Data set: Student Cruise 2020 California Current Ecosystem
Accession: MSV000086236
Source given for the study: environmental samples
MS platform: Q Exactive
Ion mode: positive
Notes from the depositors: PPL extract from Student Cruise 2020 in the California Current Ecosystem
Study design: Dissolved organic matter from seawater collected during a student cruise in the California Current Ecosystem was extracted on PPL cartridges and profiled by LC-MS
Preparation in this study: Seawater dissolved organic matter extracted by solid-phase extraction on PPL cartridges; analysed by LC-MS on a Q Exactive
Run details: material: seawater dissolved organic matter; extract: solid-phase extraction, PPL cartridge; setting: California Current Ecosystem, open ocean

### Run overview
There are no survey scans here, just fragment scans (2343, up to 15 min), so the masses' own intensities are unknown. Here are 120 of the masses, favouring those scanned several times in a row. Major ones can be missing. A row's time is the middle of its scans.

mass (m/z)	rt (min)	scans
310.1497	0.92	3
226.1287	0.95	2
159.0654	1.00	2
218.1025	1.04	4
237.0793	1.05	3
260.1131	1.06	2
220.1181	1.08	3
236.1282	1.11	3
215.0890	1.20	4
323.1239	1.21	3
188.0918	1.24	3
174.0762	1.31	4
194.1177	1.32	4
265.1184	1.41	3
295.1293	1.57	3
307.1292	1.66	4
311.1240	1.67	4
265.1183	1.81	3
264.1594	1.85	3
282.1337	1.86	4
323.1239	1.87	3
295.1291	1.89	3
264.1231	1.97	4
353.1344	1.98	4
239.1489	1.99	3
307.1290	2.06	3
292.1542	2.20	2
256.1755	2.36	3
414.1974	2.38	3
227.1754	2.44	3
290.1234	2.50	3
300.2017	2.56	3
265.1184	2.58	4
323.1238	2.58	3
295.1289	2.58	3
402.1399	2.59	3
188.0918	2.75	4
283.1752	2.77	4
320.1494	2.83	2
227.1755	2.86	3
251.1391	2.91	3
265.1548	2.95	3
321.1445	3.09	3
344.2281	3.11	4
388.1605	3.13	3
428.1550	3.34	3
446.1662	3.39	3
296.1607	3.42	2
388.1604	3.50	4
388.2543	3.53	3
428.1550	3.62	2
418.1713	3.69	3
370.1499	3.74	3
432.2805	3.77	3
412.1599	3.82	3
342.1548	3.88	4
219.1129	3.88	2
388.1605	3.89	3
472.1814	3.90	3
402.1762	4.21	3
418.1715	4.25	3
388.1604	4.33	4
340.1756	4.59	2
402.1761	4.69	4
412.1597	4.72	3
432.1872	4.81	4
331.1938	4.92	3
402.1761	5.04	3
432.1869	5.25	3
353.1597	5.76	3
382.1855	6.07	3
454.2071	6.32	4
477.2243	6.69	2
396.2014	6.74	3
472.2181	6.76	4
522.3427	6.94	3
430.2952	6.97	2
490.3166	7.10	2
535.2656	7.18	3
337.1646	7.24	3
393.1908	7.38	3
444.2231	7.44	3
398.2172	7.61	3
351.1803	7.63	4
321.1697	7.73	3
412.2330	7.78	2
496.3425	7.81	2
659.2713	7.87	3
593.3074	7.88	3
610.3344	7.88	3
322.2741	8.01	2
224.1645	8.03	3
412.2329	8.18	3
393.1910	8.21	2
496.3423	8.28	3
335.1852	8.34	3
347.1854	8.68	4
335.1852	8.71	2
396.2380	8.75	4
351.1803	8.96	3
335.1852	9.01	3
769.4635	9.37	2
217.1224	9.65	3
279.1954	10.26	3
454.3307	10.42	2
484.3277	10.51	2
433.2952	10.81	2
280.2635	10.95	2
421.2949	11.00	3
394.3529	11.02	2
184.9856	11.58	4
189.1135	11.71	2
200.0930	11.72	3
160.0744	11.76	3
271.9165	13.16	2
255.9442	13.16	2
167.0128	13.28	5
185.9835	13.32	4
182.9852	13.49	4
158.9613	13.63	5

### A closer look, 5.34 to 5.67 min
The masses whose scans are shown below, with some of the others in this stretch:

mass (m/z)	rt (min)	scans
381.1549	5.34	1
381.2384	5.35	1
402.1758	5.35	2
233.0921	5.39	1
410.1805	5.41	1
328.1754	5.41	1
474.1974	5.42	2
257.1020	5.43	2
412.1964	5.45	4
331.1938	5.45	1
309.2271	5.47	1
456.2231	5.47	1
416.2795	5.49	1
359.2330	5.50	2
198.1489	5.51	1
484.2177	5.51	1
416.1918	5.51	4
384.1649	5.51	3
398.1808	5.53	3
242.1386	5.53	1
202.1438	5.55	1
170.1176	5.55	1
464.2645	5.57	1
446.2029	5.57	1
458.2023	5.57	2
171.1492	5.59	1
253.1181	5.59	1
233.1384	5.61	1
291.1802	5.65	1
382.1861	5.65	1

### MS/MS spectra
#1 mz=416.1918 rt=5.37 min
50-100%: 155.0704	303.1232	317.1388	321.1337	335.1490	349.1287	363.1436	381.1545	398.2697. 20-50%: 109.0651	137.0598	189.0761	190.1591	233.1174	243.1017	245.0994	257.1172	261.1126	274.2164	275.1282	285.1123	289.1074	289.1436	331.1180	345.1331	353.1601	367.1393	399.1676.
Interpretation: Ion formula C19H30NO9+; adduct and structure open. (p = 1.00).
Fragment ions:
- m/z 399.1676 C19H27O9+ (loss of NH3)
- m/z 367.1393 C18H23O8+
- m/z 353.1601 C18H25O7+ (loss of CH5NO2)
- m/z 349.1287 C18H21O7+
- m/z 321.1337 C17H21O6+
- m/z 317.1388 C18H21O5+
- m/z 303.1232 C17H19O5+
- m/z 289.1074 C16H17O5+
- m/z 275.1282 C16H19O4+
- m/z 233.1174 C14H17O3+
- m/z 190.1591 C13H20N+
- m/z 189.0761 C8H13O5+
- m/z 155.0704 C8H11O3+
- m/z 137.0598 C8H9O2+
- m/z 109.0651 C7H9O+

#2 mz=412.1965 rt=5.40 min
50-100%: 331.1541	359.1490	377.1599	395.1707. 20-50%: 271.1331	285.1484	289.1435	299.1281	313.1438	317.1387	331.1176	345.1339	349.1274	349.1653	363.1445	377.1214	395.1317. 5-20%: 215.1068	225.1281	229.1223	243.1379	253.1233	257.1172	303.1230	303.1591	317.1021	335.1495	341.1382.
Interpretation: Ion C20H30NO8+, likely [M+NH4]+ of C20H26O8; structure open.

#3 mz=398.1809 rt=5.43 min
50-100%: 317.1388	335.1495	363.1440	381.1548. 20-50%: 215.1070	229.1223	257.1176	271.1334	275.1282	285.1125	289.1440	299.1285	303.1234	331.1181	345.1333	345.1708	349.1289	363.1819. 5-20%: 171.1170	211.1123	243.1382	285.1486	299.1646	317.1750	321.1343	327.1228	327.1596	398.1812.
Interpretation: Ion C19H28NO8+, likely [M+NH4]+ of C19H24O8; structure open. (p = 0.99).
Fragment ions:
- m/z 398.1812 C19H28NO8+ precursor
- m/z 349.1289 C18H21O7+
- m/z 335.1495 C18H23O6+ (loss of CH5NO2)
- m/z 331.1181 C18H19O6+
- m/z 321.1343 C17H21O6+ (loss of C2H7NO2)
- m/z 317.1388 C18H21O5+
- m/z 303.1234 C17H19O5+
- m/z 299.1285 C18H19O4+
- m/z 289.1440 C17H21O4+
- m/z 285.1125 C17H17O4+
- m/z 275.1282 C16H19O4+
- m/z 271.1334 C17H19O3+
- m/z 257.1176 C16H17O3+
- m/z 243.1382 C16H19O2+
- m/z 229.1223 C15H17O2+
- m/z 215.1070 C14H15O2+
- m/z 211.1123 C15H15O+
- m/z 171.1170 C13H15+

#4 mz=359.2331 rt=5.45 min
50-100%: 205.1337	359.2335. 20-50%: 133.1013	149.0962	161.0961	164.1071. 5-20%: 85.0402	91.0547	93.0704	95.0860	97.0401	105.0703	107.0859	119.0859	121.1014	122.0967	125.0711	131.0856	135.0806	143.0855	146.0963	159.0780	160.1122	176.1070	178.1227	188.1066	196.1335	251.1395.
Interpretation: Ion C21H31N2O3+, likely [M+H]+ of C21H30N2O3; structure open. (p = 0.82).
Fragment ions:
- m/z 359.2335 C21H31N2O3+ precursor
- m/z 251.1395 C13H19N2O3+
- m/z 205.1337 C12H17N2O+
- m/z 196.1335 C11H18NO2+
- m/z 178.1227 C11H16NO+
- m/z 176.1070 C11H14NO+
- m/z 164.1071 C10H14NO+
- m/z 161.0961 C11H13O+
- m/z 160.1122 C11H14N+
- m/z 159.0780 C6H11N2O3+
- m/z 149.0962 C10H13O+
- m/z 146.0963 C10H12N+
- m/z 143.0855 C11H11+
- m/z 135.0806 C9H11O+
- m/z 131.0856 C10H11+
- m/z 125.0711 C6H9N2O+
- m/z 122.0967 C8H12N+
- m/z 121.1014 C9H13+
- m/z 119.0859 C9H11+
- m/z 107.0859 C8H11+
- m/z 105.0703 C8H9+
- m/z 97.0401 C4H5N2O+
- m/z 95.0860 C7H11+
- m/z 93.0704 C7H9+
- m/z 91.0547 C7H7+
- m/z 85.0402 C3H5N2O+

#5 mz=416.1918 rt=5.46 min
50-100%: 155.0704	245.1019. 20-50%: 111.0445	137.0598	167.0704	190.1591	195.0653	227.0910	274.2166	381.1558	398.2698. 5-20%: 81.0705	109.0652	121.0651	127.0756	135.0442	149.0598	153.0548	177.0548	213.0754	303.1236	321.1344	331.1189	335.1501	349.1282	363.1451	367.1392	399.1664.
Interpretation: Ion formula C19H30NO9+; adduct and structure open. (p = 1.00).
Fragment ions:
- m/z 399.1664 C19H27O9+ (loss of NH3)
- m/z 381.1558 C19H25O8+ (loss of H2O + NH3)
- m/z 367.1392 C18H23O8+
- m/z 363.1451 C19H23O7+ (loss of 2 H2O + NH3)
- m/z 335.1501 C18H23O6+
- m/z 331.1189 C18H19O6+
- m/z 321.1344 C17H21O6+
- m/z 303.1236 C17H19O5+
- m/z 195.0653 C10H11O4+
- m/z 190.1591 C13H20N+
- m/z 177.0548 C10H9O3+
- m/z 167.0704 C9H11O3+
- m/z 155.0704 C8H11O3+
- m/z 153.0548 C8H9O3+
- m/z 149.0598 C9H9O2+
- m/z 137.0598 C8H9O2+
- m/z 135.0442 C8H7O2+
- m/z 127.0756 C7H11O2+
- m/z 121.0651 C8H9O+
- m/z 111.0445 C6H7O2+
- m/z 109.0652 C7H9O+
- m/z 81.0705 C6H9+

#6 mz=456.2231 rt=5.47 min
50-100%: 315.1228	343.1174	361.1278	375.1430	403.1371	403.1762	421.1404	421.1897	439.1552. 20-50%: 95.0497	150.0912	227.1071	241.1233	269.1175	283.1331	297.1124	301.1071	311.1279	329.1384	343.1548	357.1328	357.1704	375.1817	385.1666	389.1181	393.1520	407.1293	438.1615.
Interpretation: Ion formula C22H34NO9+; adduct and structure open.

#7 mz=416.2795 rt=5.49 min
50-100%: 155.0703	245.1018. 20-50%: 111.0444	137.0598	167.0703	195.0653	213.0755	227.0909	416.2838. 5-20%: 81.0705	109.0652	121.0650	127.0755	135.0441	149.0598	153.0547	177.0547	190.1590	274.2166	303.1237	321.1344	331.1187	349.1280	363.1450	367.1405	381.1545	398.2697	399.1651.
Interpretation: Tentative composition C25H38NO4+. (p = 0.80).
Fragment ions:
- m/z 416.2838 C25H38NO4+ precursor
- m/z 398.2697 C25H36NO3+ (loss of H2O)
- m/z 195.0653 C10H11O4+
- m/z 190.1590 C13H20N+
- m/z 177.0547 C10H9O3+
- m/z 167.0703 C9H11O3+
- m/z 155.0703 C8H11O3+
- m/z 153.0547 C8H9O3+
- m/z 149.0598 C9H9O2+
- m/z 137.0598 C8H9O2+
- m/z 135.0441 C8H7O2+
- m/z 127.0755 C7H11O2+
- m/z 121.0650 C8H9O+
- m/z 111.0444 C6H7O2+
- m/z 109.0652 C7H9O+
- m/z 81.0705 C6H9+

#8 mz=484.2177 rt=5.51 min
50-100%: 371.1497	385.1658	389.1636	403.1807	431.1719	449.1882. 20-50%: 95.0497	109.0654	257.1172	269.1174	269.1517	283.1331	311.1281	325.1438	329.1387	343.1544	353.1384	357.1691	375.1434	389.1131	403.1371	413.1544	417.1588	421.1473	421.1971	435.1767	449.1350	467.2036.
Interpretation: Ion formula C23H34NO10+; adduct and structure open.

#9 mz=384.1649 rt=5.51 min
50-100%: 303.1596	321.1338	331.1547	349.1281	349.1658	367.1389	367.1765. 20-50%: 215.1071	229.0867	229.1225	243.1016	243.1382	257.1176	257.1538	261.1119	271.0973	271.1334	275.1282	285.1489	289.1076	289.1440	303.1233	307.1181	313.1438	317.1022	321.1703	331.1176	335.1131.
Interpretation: Ion C18H26NO8+, likely [M+NH4]+ of C18H22O8; structure open.

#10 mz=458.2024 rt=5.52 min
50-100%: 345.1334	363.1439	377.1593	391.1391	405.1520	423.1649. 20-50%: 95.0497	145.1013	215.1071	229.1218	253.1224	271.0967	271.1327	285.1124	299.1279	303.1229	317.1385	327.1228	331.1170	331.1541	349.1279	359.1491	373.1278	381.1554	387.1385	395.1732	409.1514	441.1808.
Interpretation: Ion C21H32NO10+, likely [M+NH4]+ of C21H28O10; structure open.

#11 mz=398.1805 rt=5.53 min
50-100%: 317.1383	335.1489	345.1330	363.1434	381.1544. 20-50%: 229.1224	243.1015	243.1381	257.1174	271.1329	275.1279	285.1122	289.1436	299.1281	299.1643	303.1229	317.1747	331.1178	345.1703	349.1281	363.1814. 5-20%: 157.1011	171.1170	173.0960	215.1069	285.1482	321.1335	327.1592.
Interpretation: Ion C19H28NO8+, likely [M+NH4]+ of C19H24O8; structure open.

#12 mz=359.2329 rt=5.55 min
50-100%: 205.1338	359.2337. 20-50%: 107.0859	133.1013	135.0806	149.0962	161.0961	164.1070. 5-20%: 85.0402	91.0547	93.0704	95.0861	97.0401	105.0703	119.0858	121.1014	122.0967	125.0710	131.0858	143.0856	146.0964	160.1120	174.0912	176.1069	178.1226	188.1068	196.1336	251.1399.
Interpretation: Ion C21H31N2O3+, likely [M+H]+ of C21H30N2O3; structure open. (p = 0.82).
Fragment ions:
- m/z 359.2337 C21H31N2O3+ precursor
- m/z 251.1399 C13H19N2O3+
- m/z 205.1338 C12H17N2O+
- m/z 196.1336 C11H18NO2+
- m/z 178.1226 C11H16NO+
- m/z 176.1069 C11H14NO+
- m/z 174.0912 C11H12NO+
- m/z 164.1070 C10H14NO+
- m/z 161.0961 C11H13O+
- m/z 160.1120 C11H14N+
- m/z 149.0962 C10H13O+
- m/z 146.0964 C10H12N+
- m/z 143.0856 C11H11+
- m/z 135.0806 C9H11O+
- m/z 131.0858 C10H11+
- m/z 125.0710 C6H9N2O+
- m/z 122.0967 C8H12N+
- m/z 121.1014 C9H13+
- m/z 119.0858 C9H11+
- m/z 107.0859 C8H11+
- m/z 105.0703 C8H9+
- m/z 97.0401 C4H5N2O+
- m/z 95.0861 C7H11+
- m/z 93.0704 C7H9+
- m/z 91.0547 C7H7+
- m/z 85.0402 C3H5N2O+

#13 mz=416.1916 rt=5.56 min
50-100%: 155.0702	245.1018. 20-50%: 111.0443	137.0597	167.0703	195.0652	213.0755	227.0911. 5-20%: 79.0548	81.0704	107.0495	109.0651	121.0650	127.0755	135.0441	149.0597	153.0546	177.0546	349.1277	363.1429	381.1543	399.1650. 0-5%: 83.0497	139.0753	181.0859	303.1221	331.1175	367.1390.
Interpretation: Ion C19H30NO9+, likely [M+NH4]+ of C19H26O9; structure open. (p = 0.99).
Fragment ions:
- m/z 195.0652 C10H11O4+
- m/z 181.0859 C10H13O3+
- m/z 177.0546 C10H9O3+
- m/z 167.0703 C9H11O3+
- m/z 155.0702 C8H11O3+
- m/z 153.0546 C8H9O3+
- m/z 149.0597 C9H9O2+
- m/z 139.0753 C8H11O2+
- m/z 137.0597 C8H9O2+
- m/z 135.0441 C8H7O2+
- m/z 127.0755 C7H11O2+
- m/z 121.0650 C8H9O+
- m/z 111.0443 C6H7O2+
- m/z 109.0651 C7H9O+
- m/z 107.0495 C7H7O+
- m/z 83.0497 C5H7O+
- m/z 81.0704 C6H9+
- m/z 79.0548 C6H7+

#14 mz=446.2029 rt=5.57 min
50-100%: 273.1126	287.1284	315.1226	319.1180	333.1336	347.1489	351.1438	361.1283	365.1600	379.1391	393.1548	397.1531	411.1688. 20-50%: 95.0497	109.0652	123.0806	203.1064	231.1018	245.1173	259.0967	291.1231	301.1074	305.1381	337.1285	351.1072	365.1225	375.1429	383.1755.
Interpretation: Ion C20H32NO10+, likely [M+NH4]+ of C20H28O10; structure open.

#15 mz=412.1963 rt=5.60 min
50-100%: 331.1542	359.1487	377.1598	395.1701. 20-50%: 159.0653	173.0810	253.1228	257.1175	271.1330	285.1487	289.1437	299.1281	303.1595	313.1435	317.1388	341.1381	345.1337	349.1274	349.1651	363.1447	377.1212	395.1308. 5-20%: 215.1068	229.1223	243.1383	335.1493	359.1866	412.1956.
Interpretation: Ion C20H30NO8+, likely [M+NH4]+ of C20H26O8; structure open.

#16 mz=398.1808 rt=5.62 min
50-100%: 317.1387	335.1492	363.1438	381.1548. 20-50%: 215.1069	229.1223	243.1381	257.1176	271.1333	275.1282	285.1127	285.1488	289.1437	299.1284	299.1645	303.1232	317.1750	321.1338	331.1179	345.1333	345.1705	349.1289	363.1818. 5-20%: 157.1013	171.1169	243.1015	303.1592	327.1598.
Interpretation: Ion C19H28NO8+, likely [M+NH4]+ of C19H24O8; structure open.

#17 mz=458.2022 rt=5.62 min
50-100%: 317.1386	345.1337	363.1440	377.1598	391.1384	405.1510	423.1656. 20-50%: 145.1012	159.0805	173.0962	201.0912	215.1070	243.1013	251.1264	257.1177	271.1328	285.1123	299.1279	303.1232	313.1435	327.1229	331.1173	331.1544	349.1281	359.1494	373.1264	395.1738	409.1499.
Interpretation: Ion C21H32NO10+, likely [M+NH4]+ of C21H28O10; structure open.

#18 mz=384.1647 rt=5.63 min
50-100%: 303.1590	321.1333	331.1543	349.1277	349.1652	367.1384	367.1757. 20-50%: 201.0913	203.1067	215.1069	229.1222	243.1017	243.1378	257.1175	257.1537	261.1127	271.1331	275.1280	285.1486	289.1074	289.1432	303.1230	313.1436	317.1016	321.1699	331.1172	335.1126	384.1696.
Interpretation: Ion C18H26NO8+, likely [M+NH4]+ of C18H22O8; structure open.

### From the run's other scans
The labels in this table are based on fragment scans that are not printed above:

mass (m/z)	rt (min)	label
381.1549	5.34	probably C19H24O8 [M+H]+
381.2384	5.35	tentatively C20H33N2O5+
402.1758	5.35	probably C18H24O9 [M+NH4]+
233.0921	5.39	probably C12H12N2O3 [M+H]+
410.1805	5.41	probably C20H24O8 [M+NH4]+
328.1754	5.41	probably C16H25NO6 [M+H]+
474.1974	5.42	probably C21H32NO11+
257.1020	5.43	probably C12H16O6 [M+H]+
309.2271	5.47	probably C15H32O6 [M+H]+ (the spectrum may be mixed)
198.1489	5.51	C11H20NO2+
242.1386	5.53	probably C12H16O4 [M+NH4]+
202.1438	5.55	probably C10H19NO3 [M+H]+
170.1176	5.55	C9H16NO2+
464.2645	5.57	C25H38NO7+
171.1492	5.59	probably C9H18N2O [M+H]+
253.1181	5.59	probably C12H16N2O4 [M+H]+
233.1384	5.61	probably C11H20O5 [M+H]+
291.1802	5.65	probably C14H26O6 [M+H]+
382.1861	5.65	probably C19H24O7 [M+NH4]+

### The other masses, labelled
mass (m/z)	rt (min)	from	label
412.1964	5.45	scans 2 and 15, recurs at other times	probably C20H26O8 [M+NH4]+ (perhaps background, or a peak's tail)
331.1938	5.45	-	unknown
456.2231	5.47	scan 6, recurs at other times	probably C22H34NO9+ (perhaps background, or a peak's tail)
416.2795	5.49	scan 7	tentatively C25H38NO4+
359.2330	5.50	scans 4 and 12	probably C21H30N2O3 [M+H]+
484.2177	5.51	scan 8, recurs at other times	probably C23H34NO10+ (perhaps background, or a peak's tail)
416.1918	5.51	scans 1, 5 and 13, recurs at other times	probably C19H26O9 [M+NH4]+ (perhaps background, or a peak's tail)
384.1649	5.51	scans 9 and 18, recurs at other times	probably C18H22O8 [M+NH4]+ (perhaps background, or a peak's tail)
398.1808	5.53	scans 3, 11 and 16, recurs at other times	probably C19H24O8 [M+NH4]+ (perhaps background, or a peak's tail)
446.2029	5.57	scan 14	probably C20H28O10 [M+NH4]+
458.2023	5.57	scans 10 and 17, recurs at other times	probably C21H28O10 [M+NH4]+ (perhaps background, or a peak's tail)